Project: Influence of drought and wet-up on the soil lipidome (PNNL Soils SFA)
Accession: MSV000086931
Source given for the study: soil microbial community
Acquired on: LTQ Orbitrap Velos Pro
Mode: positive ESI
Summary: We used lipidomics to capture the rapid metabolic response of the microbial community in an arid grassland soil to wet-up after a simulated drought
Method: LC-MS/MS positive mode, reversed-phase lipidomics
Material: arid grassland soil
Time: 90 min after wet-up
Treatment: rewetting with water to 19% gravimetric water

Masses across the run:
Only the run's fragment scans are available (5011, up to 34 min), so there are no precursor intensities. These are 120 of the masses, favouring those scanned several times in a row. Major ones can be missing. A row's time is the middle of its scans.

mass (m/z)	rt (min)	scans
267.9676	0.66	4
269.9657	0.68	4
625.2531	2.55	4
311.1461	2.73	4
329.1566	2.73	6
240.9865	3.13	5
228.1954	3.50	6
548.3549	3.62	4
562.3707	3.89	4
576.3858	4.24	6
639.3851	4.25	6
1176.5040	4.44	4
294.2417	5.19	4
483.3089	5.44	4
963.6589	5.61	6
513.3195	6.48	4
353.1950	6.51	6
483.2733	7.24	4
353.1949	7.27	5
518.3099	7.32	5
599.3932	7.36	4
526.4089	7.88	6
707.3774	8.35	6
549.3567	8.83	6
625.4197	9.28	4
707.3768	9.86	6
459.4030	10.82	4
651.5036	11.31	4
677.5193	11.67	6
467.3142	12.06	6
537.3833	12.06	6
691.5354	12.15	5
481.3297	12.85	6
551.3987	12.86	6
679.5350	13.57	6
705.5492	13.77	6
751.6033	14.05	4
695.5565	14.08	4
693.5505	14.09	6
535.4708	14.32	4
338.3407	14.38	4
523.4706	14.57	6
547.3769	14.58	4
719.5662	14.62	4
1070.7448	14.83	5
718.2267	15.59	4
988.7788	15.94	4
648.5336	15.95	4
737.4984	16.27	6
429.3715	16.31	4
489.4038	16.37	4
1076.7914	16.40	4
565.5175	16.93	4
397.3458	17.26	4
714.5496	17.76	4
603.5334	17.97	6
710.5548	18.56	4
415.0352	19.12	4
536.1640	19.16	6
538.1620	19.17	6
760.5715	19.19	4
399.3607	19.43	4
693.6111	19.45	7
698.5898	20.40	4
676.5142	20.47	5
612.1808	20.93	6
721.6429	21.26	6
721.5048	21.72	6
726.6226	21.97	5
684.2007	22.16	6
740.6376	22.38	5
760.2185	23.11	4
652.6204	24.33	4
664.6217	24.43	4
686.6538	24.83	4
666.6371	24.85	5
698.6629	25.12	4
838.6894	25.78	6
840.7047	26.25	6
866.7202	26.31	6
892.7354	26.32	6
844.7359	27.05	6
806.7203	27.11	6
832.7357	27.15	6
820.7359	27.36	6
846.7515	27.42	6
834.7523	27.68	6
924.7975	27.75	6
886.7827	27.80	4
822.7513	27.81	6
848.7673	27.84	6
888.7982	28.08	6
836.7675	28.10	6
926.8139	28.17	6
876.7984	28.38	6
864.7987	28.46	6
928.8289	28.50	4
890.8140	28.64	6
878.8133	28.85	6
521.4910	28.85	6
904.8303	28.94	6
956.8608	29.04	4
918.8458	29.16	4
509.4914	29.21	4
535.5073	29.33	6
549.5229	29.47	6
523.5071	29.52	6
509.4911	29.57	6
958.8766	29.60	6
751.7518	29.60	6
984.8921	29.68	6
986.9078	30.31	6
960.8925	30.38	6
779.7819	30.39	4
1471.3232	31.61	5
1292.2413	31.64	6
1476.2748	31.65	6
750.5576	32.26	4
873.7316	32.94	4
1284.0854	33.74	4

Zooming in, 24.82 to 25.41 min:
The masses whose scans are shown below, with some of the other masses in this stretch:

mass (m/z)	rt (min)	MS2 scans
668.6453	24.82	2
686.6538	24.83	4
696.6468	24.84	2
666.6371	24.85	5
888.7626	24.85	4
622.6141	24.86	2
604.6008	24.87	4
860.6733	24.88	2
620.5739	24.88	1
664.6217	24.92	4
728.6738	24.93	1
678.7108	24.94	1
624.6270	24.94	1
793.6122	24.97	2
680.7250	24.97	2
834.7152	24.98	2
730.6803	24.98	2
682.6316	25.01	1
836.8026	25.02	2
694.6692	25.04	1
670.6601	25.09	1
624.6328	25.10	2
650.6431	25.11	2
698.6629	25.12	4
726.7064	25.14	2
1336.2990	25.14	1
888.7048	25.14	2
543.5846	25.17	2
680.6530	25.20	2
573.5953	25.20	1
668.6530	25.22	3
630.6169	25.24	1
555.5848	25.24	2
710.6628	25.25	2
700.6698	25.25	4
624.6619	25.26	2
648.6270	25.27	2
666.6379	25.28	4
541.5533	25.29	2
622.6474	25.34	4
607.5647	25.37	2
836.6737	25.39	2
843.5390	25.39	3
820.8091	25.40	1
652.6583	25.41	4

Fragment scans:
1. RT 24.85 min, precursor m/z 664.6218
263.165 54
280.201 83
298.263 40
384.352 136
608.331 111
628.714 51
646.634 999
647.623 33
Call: The ion is C42H82NO4+. This scan alone may not settle the call. Much of the strong signal is not assigned to this ion.

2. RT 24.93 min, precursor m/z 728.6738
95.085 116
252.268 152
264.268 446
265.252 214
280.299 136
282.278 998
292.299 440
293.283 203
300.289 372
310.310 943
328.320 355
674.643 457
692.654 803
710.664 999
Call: A weak lead: Cer 44:0;O5, C44H89NO6, [M+H]+. Estimated probability 0.56.
Peak formulas, by exact mass:
- 95.085 C7H11+
- 252.268 C17H34N+
- 264.268 C18H34N+
- 265.252 C18H33O+
- 280.299 C19H38N+
- 282.278 C18H36NO+
- 292.299 C20H38N+
- 293.283 C20H37O+
- 300.289 C18H38NO2+
- 310.310 C20H40NO+
- 328.320 C20H42NO2+
- 674.643 C44H84NO3+
- 692.654 C44H86NO4+
- 710.664 C44H88NO5+

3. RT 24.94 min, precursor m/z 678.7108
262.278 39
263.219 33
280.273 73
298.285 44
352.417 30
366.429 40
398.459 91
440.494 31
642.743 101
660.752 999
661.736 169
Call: Reads as inorganic or metal-containing ion. This scan alone may not settle the call. Estimated probability 0.76.

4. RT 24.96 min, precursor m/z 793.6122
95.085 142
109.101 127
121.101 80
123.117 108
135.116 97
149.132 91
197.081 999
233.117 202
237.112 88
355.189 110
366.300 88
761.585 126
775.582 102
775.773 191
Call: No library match. No confident formula. Neutral losses: CH4O to 761.585. Small ions: 149.132 C11H17+, 135.116 C10H15+, 123.117 C9H15+, 121.101 C9H13+, 109.101 C8H13+, 95.085 C7H11+.

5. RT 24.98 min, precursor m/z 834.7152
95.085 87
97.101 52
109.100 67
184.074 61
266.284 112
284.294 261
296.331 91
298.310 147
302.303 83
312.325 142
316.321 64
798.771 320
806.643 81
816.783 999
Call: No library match. No confident formula. Small ions: 109.100 C8H13+, 97.101 C7H13+, 95.085 C7H11+.

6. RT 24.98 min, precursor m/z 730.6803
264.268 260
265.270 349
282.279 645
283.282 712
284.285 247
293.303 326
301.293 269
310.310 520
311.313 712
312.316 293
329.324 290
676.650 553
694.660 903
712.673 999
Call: Ion formula probably C44H90NO6+. The selected precursor is its M+2 isotope peak.

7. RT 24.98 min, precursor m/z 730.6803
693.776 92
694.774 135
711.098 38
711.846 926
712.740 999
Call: Ion formula probably C44H90NO6+. The selected precursor is its M+2 isotope peak.

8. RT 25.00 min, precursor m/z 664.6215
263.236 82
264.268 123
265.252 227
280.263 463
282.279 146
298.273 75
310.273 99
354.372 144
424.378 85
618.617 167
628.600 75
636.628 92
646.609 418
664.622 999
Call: Probably Cer 42:2;O3, C42H81NO4, as [M+H]+. Estimated probability 0.86.
Peak formulas, by exact mass:
- 263.236 C18H31O+
- 264.268 C18H34N+
- 265.252 C18H33O+
- 280.263 C18H34NO+
- 282.279 C18H36NO+
- 298.273 C18H36NO2+
- 310.273 C19H36NO2+
- 354.372 C23H48NO+
- 424.378 C26H50NO3+
- 618.617 C41H80NO2+
- 628.600 C42H78NO2+
- 636.628 C41H82NO3+
- 646.609 C42H80NO3+
- 664.622 C42H82NO4+ precursor

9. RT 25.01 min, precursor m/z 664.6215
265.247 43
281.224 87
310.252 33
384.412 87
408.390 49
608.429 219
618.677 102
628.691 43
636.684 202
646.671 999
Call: The ion is C42H82NO4+. This scan alone may not settle the call. Much of the strong signal is not assigned to this ion.

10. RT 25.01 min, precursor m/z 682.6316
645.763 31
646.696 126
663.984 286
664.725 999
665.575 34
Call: The ion is C42H84NO5+. This scan alone may not settle the call.

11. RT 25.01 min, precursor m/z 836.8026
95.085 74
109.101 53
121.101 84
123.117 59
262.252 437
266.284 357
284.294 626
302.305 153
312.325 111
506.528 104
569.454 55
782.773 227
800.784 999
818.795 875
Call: Probably Cer 53:1;O4, C53H105NO5, as [M+H]+. Estimated probability 0.86.
Peak formulas, by exact mass:
- 95.085 C7H11+
- 109.101 C8H13+
- 121.101 C9H13+
- 123.117 C9H15+
- 262.252 C18H32N+
- 266.284 C18H36N+
- 284.294 C18H38NO+
- 302.305 C18H40NO2+
- 312.325 C20H42NO+
- 506.528 C34H68NO+
- 782.773 C53H100NO2+
- 800.784 C53H102NO3+
- 818.795 C53H104NO4+

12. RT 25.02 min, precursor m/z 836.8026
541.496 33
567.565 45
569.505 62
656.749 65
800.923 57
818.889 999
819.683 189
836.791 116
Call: The ion is C53H106NO5+. This scan alone may not settle the call. Much of the strong signal is not assigned to this ion.

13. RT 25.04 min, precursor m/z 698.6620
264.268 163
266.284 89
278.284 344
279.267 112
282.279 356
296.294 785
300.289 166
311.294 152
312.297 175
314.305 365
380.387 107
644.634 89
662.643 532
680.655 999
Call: A weak lead: Cer 43:0;O4, C43H87NO5, [M+H]+. Estimated probability 0.68.
Peak formulas, by exact mass:
- 264.268 C18H34N+
- 266.284 C18H36N+
- 278.284 C19H36N+
- 279.267 C19H35O+
- 282.279 C18H36NO+
- 296.294 C19H38NO+
- 300.289 C18H38NO2+
- 311.294 C20H39O2+
- 314.305 C19H40NO2+
- 380.387 C25H50NO+
- 644.634 C43H82NO2+
- 662.643 C43H84NO3+
- 680.655 C43H86NO4+

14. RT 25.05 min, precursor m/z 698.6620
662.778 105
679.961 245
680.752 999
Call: Ion formula probably C43H88NO5+. This scan alone may not settle the call. Much of the strong signal is not assigned to this ion.

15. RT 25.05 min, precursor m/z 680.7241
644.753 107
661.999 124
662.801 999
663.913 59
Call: Reads as inorganic or metal-containing ion. Estimated probability 0.65.

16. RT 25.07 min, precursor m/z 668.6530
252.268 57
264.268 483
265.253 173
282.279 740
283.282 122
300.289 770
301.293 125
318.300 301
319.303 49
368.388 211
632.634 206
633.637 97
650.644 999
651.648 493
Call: Probably Cer 42:0;O3, C42H85NO4, as [M+H]+. Estimated probability 0.77.
Peak formulas, by exact mass:
- 252.268 C17H34N+
- 264.268 C18H34N+
- 282.279 C18H36NO+
- 300.289 C18H38NO2+
- 318.300 C18H40NO3+
- 368.388 C24H50NO+
- 632.634 C42H82NO2+
- 650.644 C42H84NO3+

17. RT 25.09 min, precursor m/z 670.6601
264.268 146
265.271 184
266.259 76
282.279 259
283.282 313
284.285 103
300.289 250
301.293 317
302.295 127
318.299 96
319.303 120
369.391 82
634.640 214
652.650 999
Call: The ion is C42H86NO4+. The selected precursor is its M+2 isotope peak.

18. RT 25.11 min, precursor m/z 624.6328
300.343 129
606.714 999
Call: Reads as inorganic or metal-containing ion. Estimated probability 0.65.

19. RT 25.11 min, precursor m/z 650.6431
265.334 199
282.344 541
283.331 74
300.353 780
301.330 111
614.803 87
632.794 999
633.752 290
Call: Ion formula probably C42H84NO3+. Much of the strong signal is not assigned to this ion.

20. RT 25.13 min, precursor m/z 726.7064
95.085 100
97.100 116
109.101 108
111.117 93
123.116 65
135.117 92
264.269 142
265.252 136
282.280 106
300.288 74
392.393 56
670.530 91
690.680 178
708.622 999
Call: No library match. No confident formula. Small ions: 123.116 C9H15+, 111.117 C8H15+, 109.101 C8H13+, 97.100 C7H13+, 95.085 C7H11+.

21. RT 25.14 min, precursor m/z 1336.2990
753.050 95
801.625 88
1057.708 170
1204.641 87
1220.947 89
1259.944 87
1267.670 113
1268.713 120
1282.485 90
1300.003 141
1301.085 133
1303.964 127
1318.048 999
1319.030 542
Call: Ion formula probably C84H171N2O8+. Another ion of the same compound would help confirm this. Much of the strong signal is not assigned to this ion.

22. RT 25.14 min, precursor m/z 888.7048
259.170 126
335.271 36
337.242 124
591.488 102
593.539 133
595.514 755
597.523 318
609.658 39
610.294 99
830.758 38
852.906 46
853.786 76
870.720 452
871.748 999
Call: Ion formula probably C57H94NO6+.

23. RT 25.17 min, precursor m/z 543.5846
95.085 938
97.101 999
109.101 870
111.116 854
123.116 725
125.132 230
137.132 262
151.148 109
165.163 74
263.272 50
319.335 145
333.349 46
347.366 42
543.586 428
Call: Ion formula probably C39H75+. Estimated probability 0.82.
Peak formulas, by exact mass:
- 95.085 C7H11+
- 97.101 C7H13+
- 109.101 C8H13+
- 111.116 C8H15+
- 123.116 C9H15+
- 125.132 C9H17+
- 137.132 C10H17+
- 151.148 C11H19+
- 165.163 C12H21+
- 263.272 C19H35+
- 319.335 C23H43+
- 333.349 C24H45+
- 347.366 C25H47+
- 543.586 C39H75+ precursor

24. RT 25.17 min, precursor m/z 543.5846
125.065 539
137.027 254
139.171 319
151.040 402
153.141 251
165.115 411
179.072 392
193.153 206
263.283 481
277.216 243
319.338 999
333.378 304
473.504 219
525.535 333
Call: Ion formula probably C39H75+. This scan alone may not settle the call. Much of the strong signal is not assigned to this ion.

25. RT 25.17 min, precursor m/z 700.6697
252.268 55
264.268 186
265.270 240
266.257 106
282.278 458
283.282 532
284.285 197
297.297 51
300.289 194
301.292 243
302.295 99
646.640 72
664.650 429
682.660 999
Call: Ion formula probably C43H88NO5+. The selected precursor is its M+2 isotope peak.

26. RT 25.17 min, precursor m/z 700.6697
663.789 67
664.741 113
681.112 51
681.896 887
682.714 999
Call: The ion is C43H88NO5+. The selected precursor is its M+2 isotope peak.

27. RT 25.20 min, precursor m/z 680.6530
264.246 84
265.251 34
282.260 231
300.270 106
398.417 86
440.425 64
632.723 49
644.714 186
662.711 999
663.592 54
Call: Comes out with scan 13, and the two masses fit one molecule, C43H87NO5, as [M+H]+ there and [M+H-H2O]+ here. The ion is then C43H86NO4+.

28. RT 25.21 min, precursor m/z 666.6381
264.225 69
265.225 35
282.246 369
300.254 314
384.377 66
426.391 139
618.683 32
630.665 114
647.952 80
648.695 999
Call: Ion formula probably C42H84NO4+. Much of the strong signal is not assigned to this ion.

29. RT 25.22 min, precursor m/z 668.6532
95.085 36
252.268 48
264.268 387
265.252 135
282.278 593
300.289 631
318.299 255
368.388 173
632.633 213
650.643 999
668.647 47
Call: Probably Cer 42:0;O3, C42H85NO4, as [M+H]+. Estimated probability 0.72.
Peak formulas, by exact mass:
- 252.268 C17H34N+
- 264.268 C18H34N+
- 265.252 C18H33O+
- 282.278 C18H36NO+
- 300.289 C18H38NO2+
- 318.299 C18H40NO3+
- 368.388 C24H50NO+
- 632.633 C42H82NO2+
- 650.643 C42H84NO3+
- 668.647 C42H86NO4+ precursor

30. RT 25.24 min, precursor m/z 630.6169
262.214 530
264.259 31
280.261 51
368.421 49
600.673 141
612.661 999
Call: Ion formula probably C42H80NO2+. This scan alone may not settle the call. Much of the strong signal is not assigned to this ion.

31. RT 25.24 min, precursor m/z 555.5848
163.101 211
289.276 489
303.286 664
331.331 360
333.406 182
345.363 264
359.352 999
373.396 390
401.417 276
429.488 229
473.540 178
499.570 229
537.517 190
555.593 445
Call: The ion is C40H75+. This scan alone may not settle the call. Much of the strong signal is not assigned to this ion.

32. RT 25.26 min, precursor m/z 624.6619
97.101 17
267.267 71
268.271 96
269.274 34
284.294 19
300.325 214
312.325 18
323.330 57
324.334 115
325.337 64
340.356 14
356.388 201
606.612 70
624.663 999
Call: Ion formula probably C41H86NO2+. This scan alone may not settle the call. Estimated probability 0.78.
Peak formulas, by exact mass:
- 97.101 C7H13+
- 267.267 C18H35O+
- 284.294 C18H38NO+
- 300.325 C19H42NO+
- 312.325 C20H42NO+
- 323.330 C22H43O+
- 340.356 C22H46NO+
- 356.388 C23H50NO+
- 624.663 C41H86NO2+ precursor

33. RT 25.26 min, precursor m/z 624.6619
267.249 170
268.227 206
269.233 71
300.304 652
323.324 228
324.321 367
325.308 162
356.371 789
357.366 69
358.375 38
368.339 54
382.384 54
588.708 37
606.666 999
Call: Ion formula probably C41H86NO2+. This scan alone may not settle the call.

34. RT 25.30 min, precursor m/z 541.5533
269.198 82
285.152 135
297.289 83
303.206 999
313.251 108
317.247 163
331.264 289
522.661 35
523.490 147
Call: Ion formula probably C35H73O3+. This scan alone may not settle the call. Much of the strong signal is not assigned to this ion.

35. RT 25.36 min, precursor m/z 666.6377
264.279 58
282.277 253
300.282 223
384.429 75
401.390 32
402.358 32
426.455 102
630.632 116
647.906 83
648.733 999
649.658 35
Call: Ion formula probably C42H84NO4+.

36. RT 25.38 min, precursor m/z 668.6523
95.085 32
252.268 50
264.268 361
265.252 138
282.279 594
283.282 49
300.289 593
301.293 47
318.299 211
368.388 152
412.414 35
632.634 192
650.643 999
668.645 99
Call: Probably Cer 42:0;O3, C42H85NO4, as [M+H]+. Estimated probability 0.72.
Peak formulas, by exact mass:
- 252.268 C17H34N+
- 264.268 C18H34N+
- 265.252 C18H33O+
- 282.279 C18H36NO+
- 300.289 C18H38NO2+
- 318.299 C18H40NO3+
- 368.388 C24H50NO+
- 632.634 C42H82NO2+
- 650.643 C42H84NO3+

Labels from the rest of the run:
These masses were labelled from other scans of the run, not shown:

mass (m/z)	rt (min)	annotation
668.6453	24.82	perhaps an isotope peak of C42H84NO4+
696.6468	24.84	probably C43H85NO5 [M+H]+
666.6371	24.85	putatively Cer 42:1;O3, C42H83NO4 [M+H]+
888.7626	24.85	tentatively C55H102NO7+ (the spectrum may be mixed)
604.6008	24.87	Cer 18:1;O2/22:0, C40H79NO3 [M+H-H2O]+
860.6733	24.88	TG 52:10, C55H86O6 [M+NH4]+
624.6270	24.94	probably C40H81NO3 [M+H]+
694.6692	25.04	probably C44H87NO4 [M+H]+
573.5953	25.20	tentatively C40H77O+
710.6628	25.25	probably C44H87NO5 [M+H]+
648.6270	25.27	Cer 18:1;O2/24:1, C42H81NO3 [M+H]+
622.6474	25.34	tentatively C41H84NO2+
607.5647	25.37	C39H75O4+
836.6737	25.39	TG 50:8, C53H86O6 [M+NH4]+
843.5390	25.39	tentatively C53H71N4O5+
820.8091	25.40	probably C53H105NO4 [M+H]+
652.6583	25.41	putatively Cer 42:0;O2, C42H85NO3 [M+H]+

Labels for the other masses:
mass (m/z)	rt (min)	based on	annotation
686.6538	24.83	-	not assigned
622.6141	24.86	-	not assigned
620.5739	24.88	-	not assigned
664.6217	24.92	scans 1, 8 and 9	likely Cer 42:2;O3, C42H81NO4 [M+H]+
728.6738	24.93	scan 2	tentatively Cer 44:0;O5, C44H89NO6 [M+H]+
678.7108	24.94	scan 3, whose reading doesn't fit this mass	not assigned
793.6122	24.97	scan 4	not assigned
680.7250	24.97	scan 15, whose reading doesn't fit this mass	not assigned
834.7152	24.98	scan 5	not assigned
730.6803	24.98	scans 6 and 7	perhaps an isotope peak of C44H90NO6+
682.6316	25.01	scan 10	probably C42H84NO5+
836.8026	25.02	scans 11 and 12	likely Cer 53:1;O4, C53H105NO5 [M+H]+
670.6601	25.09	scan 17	perhaps an isotope peak of C42H86NO4+
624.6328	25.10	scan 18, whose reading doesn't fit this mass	not assigned
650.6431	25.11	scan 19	tentatively C42H84NO3+ (the spectrum may be mixed)
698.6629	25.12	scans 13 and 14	tentatively Cer 43:0;O4, C43H87NO5 [M+H]+
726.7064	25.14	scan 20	not assigned
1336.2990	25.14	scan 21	tentatively C84H171N2O8+ (the spectrum may be mixed)
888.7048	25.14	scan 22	tentatively C57H94NO6+
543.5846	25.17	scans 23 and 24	tentatively C39H75+
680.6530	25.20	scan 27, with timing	probably [M+H-H2O]+ of the molecule that gives 698.6629 (tentatively Cer 43:0;O4)
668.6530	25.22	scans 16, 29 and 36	likely Cer 42:0;O3, C42H85NO4 [M+H]+
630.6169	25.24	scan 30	tentatively C42H80NO2+ (the spectrum may be mixed)
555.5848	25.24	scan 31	probably C40H75+ (the spectrum may be mixed)
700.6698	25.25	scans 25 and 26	perhaps an isotope peak of C43H88NO5+
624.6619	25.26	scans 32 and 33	tentatively C41H86NO2+
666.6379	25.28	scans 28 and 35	tentatively C42H84NO4+ (the spectrum may be mixed)
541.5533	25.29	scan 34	tentatively C35H73O3+ (the spectrum may be mixed)

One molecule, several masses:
- At 25.12 min, 2 masses probably come from one molecule, tentatively Cer 43:0;O4 (C43H87NO5): 698.6629 [M+H]+ and 680.6530 [M+H-H2O]+.